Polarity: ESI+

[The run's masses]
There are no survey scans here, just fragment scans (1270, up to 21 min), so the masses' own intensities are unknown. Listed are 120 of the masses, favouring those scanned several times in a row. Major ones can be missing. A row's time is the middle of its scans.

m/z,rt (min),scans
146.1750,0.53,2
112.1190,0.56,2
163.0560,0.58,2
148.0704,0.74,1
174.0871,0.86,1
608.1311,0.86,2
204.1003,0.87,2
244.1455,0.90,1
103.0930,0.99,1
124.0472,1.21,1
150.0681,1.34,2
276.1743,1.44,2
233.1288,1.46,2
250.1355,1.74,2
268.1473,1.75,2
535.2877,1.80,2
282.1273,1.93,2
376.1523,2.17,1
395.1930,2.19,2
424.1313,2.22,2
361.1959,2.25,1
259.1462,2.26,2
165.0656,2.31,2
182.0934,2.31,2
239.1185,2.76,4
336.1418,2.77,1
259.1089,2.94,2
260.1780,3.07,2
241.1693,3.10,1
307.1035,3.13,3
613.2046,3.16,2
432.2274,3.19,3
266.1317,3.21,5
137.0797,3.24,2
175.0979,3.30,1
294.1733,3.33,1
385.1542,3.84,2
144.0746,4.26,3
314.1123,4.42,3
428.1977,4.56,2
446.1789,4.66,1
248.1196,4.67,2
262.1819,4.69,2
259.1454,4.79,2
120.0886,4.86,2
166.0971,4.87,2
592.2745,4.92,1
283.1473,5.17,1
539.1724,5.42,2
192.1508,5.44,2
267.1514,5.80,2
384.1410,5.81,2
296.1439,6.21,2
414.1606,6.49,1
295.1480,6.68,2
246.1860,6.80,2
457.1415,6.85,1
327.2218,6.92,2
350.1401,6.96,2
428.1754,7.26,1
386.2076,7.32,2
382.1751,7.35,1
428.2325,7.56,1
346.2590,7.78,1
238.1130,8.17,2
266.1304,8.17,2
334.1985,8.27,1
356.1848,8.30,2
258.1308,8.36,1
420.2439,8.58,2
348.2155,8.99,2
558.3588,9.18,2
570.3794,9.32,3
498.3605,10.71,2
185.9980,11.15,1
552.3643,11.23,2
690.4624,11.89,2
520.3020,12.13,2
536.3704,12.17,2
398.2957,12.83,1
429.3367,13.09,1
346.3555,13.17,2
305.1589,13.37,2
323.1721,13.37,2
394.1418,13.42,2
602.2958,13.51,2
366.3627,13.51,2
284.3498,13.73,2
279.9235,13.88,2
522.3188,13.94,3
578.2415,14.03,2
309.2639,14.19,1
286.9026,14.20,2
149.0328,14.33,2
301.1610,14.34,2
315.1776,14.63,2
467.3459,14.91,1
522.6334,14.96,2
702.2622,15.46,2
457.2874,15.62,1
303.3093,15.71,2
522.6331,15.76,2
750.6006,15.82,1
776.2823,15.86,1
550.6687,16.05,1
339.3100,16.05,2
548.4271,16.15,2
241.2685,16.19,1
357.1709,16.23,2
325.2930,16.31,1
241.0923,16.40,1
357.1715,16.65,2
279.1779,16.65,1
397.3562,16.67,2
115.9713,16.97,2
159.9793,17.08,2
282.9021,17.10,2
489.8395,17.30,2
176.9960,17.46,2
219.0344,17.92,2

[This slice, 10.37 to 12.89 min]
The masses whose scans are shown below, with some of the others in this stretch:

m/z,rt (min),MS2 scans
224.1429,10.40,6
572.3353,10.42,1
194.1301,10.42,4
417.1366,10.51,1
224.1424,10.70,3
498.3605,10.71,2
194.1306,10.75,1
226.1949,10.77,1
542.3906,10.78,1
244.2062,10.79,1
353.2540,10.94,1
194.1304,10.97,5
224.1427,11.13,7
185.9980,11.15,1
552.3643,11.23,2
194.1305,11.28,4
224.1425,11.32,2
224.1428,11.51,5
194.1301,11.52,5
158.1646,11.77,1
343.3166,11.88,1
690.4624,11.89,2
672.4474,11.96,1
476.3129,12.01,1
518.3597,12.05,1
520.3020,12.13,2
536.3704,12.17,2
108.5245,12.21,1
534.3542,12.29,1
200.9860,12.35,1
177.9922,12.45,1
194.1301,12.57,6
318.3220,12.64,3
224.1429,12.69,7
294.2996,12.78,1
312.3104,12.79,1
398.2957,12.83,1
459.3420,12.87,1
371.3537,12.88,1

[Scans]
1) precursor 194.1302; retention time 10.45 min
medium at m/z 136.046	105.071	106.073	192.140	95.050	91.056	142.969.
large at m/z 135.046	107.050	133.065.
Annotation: Ion formula C10H16N3O+; adduct and structure open. A better scan would help confirm this. Much of the strong signal is not assigned to this ion.

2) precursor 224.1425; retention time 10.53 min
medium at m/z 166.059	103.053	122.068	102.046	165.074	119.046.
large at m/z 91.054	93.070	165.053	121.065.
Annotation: Candidate ion formulas, none certain: C11H18N3O2+ 0.12.

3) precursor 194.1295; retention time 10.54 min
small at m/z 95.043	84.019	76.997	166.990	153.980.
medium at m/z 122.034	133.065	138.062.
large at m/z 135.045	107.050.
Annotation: Ion formula probably C10H16N3O+. A better scan would help confirm this.

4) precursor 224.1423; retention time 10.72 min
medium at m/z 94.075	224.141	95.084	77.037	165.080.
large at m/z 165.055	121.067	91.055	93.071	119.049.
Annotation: Fragments with one fitting formula: 93.071 C7H9+. Candidate ion formulas, none certain: C11H18N3O2+ 0.18.

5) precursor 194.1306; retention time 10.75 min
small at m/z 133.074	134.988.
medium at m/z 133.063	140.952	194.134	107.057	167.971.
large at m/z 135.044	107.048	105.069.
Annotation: Ion formula C10H16N3O+; adduct and structure open. A better scan would help confirm this. (p = 0.95).
Possible structures for C10H15N3O [M+H]+ (probability):
- Guanoxyfen, N=C(N)NCCCOc1ccccc1 (0.39)
- N-[2-(1H-imidazol-5-yl)ethyl]-3-methylbut-2-enamide, CC(C)=CC(=O)NCCc1cnc[nH]1 (0.09)
- N-(4-aminobutyl)pyridine-2-carboxamide, NCCCCNC(=O)c1ccccn1 (0.03)
- other (0.49)
Fragment ions:
- 105.069: C8H9+ (C2H7N3O lost)
- 107.048: C7H7O+ (C3H9N3 lost)

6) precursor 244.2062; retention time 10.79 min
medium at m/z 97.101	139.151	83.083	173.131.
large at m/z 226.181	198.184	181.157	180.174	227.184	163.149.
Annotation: Fragments with one fitting formula: 163.149 C12H19+, 97.101 C7H13+.

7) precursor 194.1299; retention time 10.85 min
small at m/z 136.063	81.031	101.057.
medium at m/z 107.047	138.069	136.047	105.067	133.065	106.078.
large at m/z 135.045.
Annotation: Ion formula C10H16N3O+; adduct and structure open. A better scan would help confirm this. Much of the strong signal is not assigned to this ion.

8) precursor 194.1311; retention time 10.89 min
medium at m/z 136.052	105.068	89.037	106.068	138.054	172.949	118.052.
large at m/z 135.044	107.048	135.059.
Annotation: Ion formula C10H16N3O+; adduct and structure open. A better scan would help confirm this.

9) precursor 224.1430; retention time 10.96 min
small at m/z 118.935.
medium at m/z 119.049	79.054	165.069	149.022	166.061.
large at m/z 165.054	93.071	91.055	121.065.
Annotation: Neutral losses: C3H9N to 165.069. Fragments with one fitting formula: 93.071 C7H9+.

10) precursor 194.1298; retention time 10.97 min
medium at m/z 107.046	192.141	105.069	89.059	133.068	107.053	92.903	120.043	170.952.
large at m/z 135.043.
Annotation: Ion formula C10H16N3O+; adduct and structure open. A better scan would help confirm this.

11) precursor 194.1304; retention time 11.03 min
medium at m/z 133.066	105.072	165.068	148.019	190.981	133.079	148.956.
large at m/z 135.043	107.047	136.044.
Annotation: Ion formula C10H16N3O+; adduct and structure open. A better scan would help confirm this.

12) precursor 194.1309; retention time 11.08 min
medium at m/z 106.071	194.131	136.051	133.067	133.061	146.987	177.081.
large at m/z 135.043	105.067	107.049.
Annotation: Ion formula C10H16N3O+; adduct and structure open. A better scan would help confirm this.

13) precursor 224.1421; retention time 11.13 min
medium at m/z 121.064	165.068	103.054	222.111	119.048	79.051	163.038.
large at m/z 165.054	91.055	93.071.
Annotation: Neutral losses: C3H9N to 165.068. Fragments with one fitting formula: 93.071 C7H9+. Candidate ion formulas, none certain: C11H18N3O2+ 0.28.

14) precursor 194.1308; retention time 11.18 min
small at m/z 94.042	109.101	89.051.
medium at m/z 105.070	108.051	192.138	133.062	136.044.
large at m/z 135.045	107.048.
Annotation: Ion formula C10H16N3O+; adduct and structure open. A better scan would help confirm this. Much of the strong signal is not assigned to this ion.

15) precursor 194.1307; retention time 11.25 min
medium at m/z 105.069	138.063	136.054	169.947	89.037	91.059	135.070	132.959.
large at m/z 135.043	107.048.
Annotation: Ion formula C10H16N3O+; adduct and structure open. A better scan would help confirm this.

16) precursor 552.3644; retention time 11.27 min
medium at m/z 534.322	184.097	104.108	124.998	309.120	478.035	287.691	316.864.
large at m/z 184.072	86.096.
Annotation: Fragments with one fitting formula: 104.108 C5H14NO+, 86.096 C5H12N+. Commonly read as 104.108 (choline), though other structures fit.

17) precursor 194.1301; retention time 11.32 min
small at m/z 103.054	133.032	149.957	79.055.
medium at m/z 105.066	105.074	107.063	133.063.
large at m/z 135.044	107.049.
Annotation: Ion formula probably C10H16N3O+. A better scan would help confirm this. Much of the strong signal is not assigned to this ion.

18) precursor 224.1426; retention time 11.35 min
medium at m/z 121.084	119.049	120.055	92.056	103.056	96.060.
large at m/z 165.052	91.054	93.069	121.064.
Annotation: Candidate ion formulas, none certain: C11H18N3O2+ 0.12.

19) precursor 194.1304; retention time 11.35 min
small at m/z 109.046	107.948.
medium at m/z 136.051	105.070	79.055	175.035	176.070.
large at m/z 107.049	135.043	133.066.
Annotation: Ion formula probably C10H16N3O+. (p = 0.59).
Fragment ions:
- 79.055: C6H7+
- 105.070: C8H9+ (C2H7N3O lost)
- 107.049: C7H7O+ (C3H9N3 lost)
- 133.066: C9H9O+ (CH7N3 lost)
- 136.051: C6H6N3O+ (C4H10 lost)

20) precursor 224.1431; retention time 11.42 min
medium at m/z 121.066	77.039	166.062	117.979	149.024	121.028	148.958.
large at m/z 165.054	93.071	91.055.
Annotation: Fragments with one fitting formula: 93.071 C7H9+.

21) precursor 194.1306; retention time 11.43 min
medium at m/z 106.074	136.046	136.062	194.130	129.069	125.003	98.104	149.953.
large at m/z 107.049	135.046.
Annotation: Ion formula C10H16N3O+; adduct and structure open. A better scan would help confirm this.

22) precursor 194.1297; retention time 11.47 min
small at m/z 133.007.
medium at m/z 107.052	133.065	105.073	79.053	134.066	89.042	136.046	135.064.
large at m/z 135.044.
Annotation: Ion formula C10H16N3O+; adduct and structure open. A better scan would help confirm this.

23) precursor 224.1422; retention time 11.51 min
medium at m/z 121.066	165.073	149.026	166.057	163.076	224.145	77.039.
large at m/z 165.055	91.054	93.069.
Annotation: Candidate ion formulas, none certain: C11H18N3O2+ 0.23.

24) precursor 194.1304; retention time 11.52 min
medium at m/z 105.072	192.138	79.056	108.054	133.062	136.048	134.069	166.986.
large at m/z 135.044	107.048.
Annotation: Ion formula C10H16N3O+; adduct and structure open. A better scan would help confirm this.

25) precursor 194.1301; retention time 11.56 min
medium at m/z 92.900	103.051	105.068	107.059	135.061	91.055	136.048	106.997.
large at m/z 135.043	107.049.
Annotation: Ion formula C10H16N3O+; adduct and structure open. A better scan would help confirm this.

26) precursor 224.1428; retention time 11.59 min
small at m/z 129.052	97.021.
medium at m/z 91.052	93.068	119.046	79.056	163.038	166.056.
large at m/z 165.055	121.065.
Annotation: Fragments with one fitting formula: 79.056 C6H7+.

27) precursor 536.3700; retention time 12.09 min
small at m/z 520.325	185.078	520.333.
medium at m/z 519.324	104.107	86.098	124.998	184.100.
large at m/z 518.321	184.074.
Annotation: Ion formula C27H55NO7P+; adduct and structure open. A better scan would help confirm this. Much of the strong signal is not assigned to this ion.

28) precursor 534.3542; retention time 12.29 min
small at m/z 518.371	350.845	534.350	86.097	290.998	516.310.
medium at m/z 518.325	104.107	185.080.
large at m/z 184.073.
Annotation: Ion C27H53NO7P+, likely [M+H]+ of C27H52NO7P; structure open. (p = 0.72). Class: Glycerophospholipids. A better scan would help confirm this.
Fragment ions:
- 86.097: C5H12N+
- 104.107: C5H14NO+
- 184.073: C5H15NO4P+
- 185.080: C9H13O4+
- 518.325: C26H49NO7P+ (CH4 lost)
- 534.350: C27H53NO7P+ precursor

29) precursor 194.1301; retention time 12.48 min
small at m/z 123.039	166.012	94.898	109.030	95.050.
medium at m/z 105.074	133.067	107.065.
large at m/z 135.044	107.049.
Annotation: Ion formula C10H16N3O+; adduct and structure open. A better scan would help confirm this.

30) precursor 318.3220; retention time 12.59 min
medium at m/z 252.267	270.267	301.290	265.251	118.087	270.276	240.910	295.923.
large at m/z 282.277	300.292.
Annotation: Ion formula probably C22H40N+. A better scan would help confirm this. Much of the strong signal is not assigned to this ion.

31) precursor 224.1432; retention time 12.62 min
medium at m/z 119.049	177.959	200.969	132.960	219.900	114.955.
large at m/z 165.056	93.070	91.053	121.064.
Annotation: Candidate ion formulas, none certain: C16H18N+ 0.29.

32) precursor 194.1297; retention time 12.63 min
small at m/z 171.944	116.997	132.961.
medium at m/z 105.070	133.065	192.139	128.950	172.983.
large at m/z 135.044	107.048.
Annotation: Ion formula probably C10H16N3O+. This spectrum alone may not be enough to confirm it.

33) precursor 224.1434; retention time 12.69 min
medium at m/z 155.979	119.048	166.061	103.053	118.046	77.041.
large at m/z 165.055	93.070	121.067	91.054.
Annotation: Fragments with one fitting formula: 93.070 C7H9+.

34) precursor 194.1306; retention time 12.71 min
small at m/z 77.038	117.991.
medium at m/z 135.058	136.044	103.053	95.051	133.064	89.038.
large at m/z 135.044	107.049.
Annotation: Ion formula probably C10H16N3O+. This spectrum alone may not be enough to confirm it.

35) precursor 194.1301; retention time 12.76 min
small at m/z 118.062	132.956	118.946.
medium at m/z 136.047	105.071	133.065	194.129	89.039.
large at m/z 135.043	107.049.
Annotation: Ion formula probably C10H16N3O+.

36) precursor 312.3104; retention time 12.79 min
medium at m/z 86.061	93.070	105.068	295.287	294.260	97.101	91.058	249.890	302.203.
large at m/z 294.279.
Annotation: Fragments with one fitting formula: 97.101 C7H13+, 93.070 C7H9+, 86.061 C4H8NO+.

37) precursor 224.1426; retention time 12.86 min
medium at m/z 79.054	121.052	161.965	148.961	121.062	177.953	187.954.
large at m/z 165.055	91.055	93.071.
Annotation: Fragments with one fitting formula: 93.071 C7H9+.

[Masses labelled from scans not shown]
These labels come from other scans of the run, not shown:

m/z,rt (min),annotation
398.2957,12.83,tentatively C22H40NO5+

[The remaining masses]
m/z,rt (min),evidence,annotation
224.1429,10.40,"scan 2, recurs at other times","unassigned (perhaps background, or a peak's tail)"
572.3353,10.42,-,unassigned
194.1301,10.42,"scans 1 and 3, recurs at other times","probably C10H16N3O+ (the spectrum may be mixed) (perhaps background, or a peak's tail)"
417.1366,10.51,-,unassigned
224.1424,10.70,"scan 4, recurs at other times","unassigned (perhaps background, or a peak's tail)"
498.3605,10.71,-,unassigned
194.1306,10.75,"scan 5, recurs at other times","probably C10H16N3O+ (perhaps background, or a peak's tail)"
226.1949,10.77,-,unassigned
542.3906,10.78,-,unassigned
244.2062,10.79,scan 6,unassigned
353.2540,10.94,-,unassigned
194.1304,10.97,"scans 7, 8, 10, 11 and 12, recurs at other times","probably C10H16N3O+ (the spectrum may be mixed) (perhaps background, or a peak's tail)"
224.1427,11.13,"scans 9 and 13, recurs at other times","unassigned (perhaps background, or a peak's tail)"
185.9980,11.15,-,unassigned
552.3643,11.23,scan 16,unassigned
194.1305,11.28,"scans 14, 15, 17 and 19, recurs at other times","probably C10H16N3O+ (the spectrum may be mixed) (perhaps background, or a peak's tail)"
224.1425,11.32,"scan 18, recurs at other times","unassigned (perhaps background, or a peak's tail)"
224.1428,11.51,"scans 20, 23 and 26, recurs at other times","unassigned (perhaps background, or a peak's tail)"
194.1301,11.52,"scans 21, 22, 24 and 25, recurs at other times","probably C10H16N3O+ (perhaps background, or a peak's tail)"
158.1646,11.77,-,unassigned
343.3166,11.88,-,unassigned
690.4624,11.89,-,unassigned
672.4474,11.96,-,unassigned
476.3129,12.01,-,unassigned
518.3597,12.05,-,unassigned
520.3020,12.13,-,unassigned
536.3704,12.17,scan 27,probably C27H55NO7P+ (the spectrum may be mixed)
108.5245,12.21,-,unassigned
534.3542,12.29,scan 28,probably C27H52NO7P [M+H]+
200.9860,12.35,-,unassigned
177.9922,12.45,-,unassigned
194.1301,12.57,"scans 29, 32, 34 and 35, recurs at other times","probably C10H16N3O+ (perhaps background, or a peak's tail)"
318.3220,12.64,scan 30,tentatively C22H40N+ (the spectrum may be mixed)
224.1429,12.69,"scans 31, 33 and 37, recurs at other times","unassigned (perhaps background, or a peak's tail)"
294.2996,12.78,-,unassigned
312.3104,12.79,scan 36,unassigned
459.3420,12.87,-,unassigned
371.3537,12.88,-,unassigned